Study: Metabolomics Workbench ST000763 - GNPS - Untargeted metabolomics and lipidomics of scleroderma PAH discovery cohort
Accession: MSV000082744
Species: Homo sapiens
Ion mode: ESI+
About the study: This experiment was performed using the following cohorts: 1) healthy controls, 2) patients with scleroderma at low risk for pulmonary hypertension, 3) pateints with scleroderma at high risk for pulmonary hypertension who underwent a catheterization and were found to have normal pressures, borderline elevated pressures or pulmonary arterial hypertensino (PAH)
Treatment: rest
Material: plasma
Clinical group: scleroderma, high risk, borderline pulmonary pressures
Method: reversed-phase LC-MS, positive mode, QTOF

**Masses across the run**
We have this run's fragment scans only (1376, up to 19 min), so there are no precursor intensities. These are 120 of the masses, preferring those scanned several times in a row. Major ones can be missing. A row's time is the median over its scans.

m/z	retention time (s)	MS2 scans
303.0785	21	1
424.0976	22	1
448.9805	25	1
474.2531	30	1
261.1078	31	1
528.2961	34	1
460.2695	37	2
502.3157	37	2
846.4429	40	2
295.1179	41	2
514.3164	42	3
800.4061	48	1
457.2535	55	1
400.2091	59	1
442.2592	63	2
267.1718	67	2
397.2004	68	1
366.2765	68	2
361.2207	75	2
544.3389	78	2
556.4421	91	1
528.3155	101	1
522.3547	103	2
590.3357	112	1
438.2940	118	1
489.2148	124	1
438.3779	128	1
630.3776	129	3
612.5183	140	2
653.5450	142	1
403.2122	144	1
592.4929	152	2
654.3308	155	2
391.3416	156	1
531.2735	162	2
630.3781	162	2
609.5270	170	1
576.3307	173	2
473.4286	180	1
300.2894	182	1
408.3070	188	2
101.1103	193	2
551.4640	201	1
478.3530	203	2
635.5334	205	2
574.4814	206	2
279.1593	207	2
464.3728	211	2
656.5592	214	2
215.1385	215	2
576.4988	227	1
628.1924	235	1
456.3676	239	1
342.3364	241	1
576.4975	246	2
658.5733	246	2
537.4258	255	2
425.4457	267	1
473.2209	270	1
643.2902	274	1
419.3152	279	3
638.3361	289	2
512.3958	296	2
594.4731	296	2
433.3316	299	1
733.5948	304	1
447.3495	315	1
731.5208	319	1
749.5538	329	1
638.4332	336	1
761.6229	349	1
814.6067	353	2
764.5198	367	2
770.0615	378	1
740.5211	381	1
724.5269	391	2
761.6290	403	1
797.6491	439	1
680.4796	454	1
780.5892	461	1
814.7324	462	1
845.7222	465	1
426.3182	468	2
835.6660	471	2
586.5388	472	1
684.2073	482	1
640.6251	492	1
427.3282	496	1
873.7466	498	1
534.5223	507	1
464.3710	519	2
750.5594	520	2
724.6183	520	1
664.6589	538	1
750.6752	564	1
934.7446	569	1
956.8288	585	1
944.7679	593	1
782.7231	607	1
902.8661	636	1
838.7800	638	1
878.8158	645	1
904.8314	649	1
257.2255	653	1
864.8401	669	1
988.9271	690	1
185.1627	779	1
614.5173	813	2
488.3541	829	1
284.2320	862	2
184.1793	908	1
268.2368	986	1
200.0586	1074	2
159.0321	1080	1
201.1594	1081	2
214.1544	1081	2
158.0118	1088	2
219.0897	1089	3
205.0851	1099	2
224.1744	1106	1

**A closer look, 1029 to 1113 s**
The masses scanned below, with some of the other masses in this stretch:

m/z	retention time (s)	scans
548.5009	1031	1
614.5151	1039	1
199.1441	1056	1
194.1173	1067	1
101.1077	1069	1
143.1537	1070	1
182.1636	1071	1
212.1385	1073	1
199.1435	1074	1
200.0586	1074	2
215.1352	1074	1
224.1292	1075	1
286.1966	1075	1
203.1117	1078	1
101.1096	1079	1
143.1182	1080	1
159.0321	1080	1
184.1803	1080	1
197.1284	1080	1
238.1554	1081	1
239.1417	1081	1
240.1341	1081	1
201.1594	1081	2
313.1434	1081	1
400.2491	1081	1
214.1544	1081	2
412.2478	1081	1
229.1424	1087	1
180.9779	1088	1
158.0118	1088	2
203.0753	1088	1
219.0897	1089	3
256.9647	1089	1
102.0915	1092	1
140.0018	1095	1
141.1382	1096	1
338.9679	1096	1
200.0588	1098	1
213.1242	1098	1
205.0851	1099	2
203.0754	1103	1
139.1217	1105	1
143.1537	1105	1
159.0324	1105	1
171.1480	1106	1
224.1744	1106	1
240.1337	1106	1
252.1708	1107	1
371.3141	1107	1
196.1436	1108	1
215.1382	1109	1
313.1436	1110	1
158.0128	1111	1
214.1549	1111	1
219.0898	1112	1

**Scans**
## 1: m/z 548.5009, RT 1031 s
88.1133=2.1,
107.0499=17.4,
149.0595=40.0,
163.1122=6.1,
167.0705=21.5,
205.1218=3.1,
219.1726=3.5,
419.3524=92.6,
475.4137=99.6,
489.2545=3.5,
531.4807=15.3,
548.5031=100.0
Likely Irganox 1076, CCCCCCCCCCCCCCCCCCOC(=O)CCc1cc(C(C)(C)C)c(O)c(C(C)(C)C)c1 or a close isomer (C35H62O3, [M+NH4]+). Confidence 0.87. Class: Fatty Acyls.
Candidates for C35H62O3 [M+NH4]+, with the chance of each: 0.45 Irganox 1076, CCCCCCCCCCCCCCCCCCOC(=O)CCc1cc(C(C)(C)C)c(O)c(C(C)(C)C)c1 | 0.03 octadecyl 3-(2,3-ditert-butyl-4-hydroxyphenyl)propanoate, CCCCCCCCCCCCCCCCCCOC(=O)CCc1ccc(O)c(C(C)(C)C)c1C(C)(C)C | 0.52 none of these
Fragment ions: 107.0499 = C7H7O+ | 149.0595 = C9H9O2+ | 163.1122 = C11H15O+ | 167.0705 = C9H11O3+ | 419.3524 = C27H47O3+ | 475.4137 = C31H55O3+ | 531.4807 = C35H63O3+ | 548.5031 = precursor

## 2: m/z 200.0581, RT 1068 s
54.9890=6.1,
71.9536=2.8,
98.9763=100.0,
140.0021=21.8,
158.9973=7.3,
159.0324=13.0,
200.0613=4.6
Likely calcium adduct ion: CaC7H14NO3+. Confidence 0.58.

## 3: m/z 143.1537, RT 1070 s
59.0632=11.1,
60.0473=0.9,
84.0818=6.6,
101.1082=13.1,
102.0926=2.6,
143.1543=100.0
Ion C8H19N2+, likely [M+H]+ of C8H18N2; structure open.

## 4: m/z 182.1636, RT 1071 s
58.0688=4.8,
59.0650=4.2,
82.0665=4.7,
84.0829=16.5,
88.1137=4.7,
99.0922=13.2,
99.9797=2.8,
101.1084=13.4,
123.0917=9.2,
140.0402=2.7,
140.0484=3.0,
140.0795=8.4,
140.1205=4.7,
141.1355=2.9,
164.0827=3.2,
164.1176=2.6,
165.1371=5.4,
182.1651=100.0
Ion C10H20N3+, likely [M+H]+ of C10H19N3; structure open.

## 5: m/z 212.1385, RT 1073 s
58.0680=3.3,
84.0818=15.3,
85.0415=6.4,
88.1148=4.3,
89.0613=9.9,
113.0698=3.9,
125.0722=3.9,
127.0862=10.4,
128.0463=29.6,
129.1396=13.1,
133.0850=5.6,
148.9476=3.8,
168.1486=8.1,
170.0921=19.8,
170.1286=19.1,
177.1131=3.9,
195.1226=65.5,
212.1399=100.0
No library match. No confident formula. Precursor loses C2H2O to 170.1286, C3H6 to 170.0921, CO2 to 168.1486. Fragments with one fitting formula: 129.1396 C7H17N2+, 84.0818 C5H10N+.

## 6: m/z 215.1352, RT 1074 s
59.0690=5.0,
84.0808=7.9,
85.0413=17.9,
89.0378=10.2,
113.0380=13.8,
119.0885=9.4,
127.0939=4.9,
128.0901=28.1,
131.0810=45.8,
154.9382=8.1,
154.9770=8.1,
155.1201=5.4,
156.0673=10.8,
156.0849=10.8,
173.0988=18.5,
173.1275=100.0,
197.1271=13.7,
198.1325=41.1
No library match. No confident formula.

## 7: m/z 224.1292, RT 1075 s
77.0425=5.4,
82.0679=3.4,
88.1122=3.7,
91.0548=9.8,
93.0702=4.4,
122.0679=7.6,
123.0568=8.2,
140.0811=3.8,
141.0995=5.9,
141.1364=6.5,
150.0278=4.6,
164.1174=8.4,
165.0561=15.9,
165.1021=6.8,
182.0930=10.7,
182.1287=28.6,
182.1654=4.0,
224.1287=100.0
Best ion formula, uncertain: C12H18NO3+.

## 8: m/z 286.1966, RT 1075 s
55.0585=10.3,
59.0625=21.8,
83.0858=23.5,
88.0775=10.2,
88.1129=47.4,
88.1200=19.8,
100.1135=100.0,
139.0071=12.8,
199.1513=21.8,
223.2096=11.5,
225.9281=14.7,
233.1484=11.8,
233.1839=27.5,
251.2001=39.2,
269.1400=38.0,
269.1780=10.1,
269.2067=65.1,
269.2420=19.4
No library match. No confident formula. Fragments with one fitting formula: 88.1129 C5H14N+, 83.0858 C6H11+.

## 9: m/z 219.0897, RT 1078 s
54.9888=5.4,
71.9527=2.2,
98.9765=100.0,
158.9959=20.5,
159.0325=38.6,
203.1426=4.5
Reads as metal adduct ion. Confidence 0.71.

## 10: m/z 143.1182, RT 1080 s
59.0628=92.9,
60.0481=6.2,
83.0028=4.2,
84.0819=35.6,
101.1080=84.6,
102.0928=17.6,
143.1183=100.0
Best ion formula, uncertain: C7H15N2O+. This spectrum alone may not be enough to confirm it.

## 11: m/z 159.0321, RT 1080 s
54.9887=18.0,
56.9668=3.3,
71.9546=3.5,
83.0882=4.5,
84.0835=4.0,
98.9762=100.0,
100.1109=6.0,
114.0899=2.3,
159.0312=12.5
Reads as inorganic or metal-containing ion. Confidence 0.80.

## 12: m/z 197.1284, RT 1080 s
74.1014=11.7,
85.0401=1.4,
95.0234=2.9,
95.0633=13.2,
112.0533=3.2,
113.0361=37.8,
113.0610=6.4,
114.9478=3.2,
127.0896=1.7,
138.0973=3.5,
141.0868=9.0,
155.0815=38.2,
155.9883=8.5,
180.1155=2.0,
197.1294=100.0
Best ion formula, uncertain: C10H17N2O2+. A better scan would help confirm this.

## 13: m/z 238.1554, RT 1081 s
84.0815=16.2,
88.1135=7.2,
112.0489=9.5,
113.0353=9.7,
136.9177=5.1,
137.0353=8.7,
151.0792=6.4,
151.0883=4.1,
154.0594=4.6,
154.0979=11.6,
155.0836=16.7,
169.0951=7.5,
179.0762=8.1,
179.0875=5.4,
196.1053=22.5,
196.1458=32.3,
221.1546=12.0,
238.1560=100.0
Best ion formula, uncertain: C12H20N3O2+. This ion alone may not settle the call.

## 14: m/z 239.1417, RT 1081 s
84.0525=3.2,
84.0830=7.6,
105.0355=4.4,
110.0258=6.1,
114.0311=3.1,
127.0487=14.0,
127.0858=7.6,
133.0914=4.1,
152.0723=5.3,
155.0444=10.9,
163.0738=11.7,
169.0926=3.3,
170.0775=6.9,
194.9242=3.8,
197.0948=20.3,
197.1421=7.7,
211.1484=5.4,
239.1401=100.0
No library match. No confident formula. Precursor loses C3H6 to 197.0948.

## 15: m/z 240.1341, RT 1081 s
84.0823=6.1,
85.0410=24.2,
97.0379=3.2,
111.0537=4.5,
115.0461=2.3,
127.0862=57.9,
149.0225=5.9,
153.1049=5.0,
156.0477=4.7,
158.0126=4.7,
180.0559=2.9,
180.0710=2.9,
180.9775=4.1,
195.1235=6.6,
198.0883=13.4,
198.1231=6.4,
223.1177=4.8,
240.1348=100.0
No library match. No confident formula. Precursor loses C2H2O to 198.1231, C3H6 to 198.0883.

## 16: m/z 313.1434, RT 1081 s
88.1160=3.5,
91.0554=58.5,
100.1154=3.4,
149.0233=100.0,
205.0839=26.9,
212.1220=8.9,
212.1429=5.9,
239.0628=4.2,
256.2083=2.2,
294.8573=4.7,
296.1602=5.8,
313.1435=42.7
Likely Benzyl butyl phthalate, CCCCOC(=O)c1ccccc1C(=O)OCc1ccccc1 or a close isomer (C19H20O4, [M+H]+). Confidence 0.77. Class: Benzene and substituted derivatives. A better scan would help confirm this.
Fragment ions: 149.0233 = C8H5O3+ | 313.1435 = precursor

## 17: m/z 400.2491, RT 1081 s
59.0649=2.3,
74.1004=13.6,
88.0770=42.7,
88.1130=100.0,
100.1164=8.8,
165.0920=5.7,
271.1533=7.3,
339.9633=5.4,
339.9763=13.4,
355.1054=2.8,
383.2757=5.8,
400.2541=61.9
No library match. No confident formula. Fragments with one fitting formula: 165.0920 C10H13O2+, 88.1130 C5H14N+.

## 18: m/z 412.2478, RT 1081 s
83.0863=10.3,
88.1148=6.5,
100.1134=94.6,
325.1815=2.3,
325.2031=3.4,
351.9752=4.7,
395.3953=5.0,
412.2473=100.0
Best ion formula, uncertain: C25H34NO4+. A better scan would help confirm this.

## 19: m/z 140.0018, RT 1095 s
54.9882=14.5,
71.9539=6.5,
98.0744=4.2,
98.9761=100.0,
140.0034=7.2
Reads as inorganic or metal-containing ion. Confidence 0.80.

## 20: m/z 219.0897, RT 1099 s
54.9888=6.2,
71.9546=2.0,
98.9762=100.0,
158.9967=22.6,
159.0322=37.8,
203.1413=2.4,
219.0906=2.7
Reads as metal adduct ion. Confidence 0.71.

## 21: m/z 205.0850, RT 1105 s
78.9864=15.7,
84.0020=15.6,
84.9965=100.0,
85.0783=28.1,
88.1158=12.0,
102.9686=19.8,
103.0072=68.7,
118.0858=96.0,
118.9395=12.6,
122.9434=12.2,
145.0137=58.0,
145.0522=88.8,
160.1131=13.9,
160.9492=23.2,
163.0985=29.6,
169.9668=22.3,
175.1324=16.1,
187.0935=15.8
Likely calcium adduct ion: CaC6H17N2O3+. A better scan would help confirm this. Confidence 0.71.

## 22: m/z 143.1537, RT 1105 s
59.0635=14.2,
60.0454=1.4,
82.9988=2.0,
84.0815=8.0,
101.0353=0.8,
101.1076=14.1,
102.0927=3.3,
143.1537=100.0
Ion C8H19N2+, likely [M+H]+ of C8H18N2; structure open. Confidence 0.87. Class: Organonitrogen compounds.
Candidates for C8H18N2 [M+H]+, with the chance of each: 0.06 N,N'-di(propan-2-yl)ethene-1,2-diamine, CC(C)NC=CNC(C)C | 0.06 N,N'-di(propan-2-yl)ethanimidamide, CC(=NC(C)C)NC(C)C | 0.88 none of these
Fragment ions: 84.0815 = C5H10N+ | 101.1076 = C5H13N2+ | 143.1537 = precursor

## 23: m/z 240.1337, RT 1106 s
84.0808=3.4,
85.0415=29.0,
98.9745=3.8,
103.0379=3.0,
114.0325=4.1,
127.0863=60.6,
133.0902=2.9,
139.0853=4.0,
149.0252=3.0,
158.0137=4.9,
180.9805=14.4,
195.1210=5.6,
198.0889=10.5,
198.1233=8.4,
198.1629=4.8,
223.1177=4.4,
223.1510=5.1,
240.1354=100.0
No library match. No confident formula. Precursor loses C2H2O to 198.1233. Fragments with one fitting formula: 84.0808 C5H10N+.

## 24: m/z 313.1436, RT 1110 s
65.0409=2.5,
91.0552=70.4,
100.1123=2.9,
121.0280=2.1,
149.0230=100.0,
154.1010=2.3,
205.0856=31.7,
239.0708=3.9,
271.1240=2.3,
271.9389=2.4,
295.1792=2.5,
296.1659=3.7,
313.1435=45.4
Likely Benzyl butyl phthalate, CCCCOC(=O)c1ccccc1C(=O)OCc1ccccc1 or a close isomer (C19H20O4, [M+H]+). Confidence 0.80. Class: Benzene and substituted derivatives.
Candidates for C19H20O4 [M+H]+, with the chance of each: 0.45 Benzyl butyl phthalate, CCCCOC(=O)c1ccccc1C(=O)OCc1ccccc1 | 0.55 none of these
Fragment ions: 91.0552 = C7H7+ | 149.0230 = C8H5O3+ | 205.0856 = C12H13O3+ | 313.1435 = precursor

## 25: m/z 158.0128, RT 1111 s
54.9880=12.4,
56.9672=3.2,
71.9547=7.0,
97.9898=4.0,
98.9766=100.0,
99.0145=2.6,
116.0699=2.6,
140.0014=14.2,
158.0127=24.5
Reads as inorganic or metal-containing ion. Confidence 0.80.

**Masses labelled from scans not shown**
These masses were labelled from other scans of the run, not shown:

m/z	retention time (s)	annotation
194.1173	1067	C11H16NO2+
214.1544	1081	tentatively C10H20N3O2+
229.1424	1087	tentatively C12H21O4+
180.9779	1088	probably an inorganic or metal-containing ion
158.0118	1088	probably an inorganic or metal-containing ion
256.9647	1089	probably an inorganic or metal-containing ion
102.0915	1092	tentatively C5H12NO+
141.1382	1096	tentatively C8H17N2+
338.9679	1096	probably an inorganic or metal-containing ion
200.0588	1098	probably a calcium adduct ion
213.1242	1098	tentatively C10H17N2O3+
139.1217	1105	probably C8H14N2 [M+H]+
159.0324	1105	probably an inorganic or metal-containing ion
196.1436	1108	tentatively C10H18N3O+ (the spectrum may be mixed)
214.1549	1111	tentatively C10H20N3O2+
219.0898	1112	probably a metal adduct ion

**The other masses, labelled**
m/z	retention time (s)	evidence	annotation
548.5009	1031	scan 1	likely Irganox 1076 or an isomer, C35H62O3 [M+NH4]+, usually a lab contaminant
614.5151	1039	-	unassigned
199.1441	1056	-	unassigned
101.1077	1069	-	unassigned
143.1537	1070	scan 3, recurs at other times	probably C8H18N2 [M+H]+ (perhaps background, or a peak's tail)
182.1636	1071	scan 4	probably C10H19N3 [M+H]+
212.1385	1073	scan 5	unassigned
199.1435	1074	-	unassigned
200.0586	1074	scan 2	probably a calcium adduct ion
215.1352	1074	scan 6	unassigned
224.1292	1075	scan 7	tentatively C12H18NO3+
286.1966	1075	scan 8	unassigned
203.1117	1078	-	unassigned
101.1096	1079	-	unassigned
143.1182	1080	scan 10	tentatively C7H15N2O+
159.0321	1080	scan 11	probably an inorganic or metal-containing ion
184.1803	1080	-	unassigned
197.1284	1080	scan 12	tentatively C10H17N2O2+
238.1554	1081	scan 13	tentatively C12H20N3O2+
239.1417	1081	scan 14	unassigned
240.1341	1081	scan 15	unassigned
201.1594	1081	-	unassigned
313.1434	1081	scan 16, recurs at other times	likely Benzyl butyl phthalate or an isomer, C19H20O4 [M+H]+, usually a lab contaminant (perhaps background, or a peak's tail)
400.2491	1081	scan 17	unassigned
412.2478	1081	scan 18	tentatively C25H34NO4+
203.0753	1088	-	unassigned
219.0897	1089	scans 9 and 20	probably a metal adduct ion
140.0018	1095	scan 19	probably an inorganic or metal-containing ion
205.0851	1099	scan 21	probably a calcium adduct ion
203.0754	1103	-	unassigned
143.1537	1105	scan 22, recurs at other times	probably C8H18N2 [M+H]+ (perhaps background, or a peak's tail)
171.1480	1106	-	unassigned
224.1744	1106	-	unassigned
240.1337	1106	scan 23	unassigned
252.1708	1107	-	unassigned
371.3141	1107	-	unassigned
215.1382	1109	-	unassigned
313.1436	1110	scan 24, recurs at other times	likely Benzyl butyl phthalate or an isomer, C19H20O4 [M+H]+, usually a lab contaminant (perhaps background, or a peak's tail)
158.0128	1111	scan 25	probably an inorganic or metal-containing ion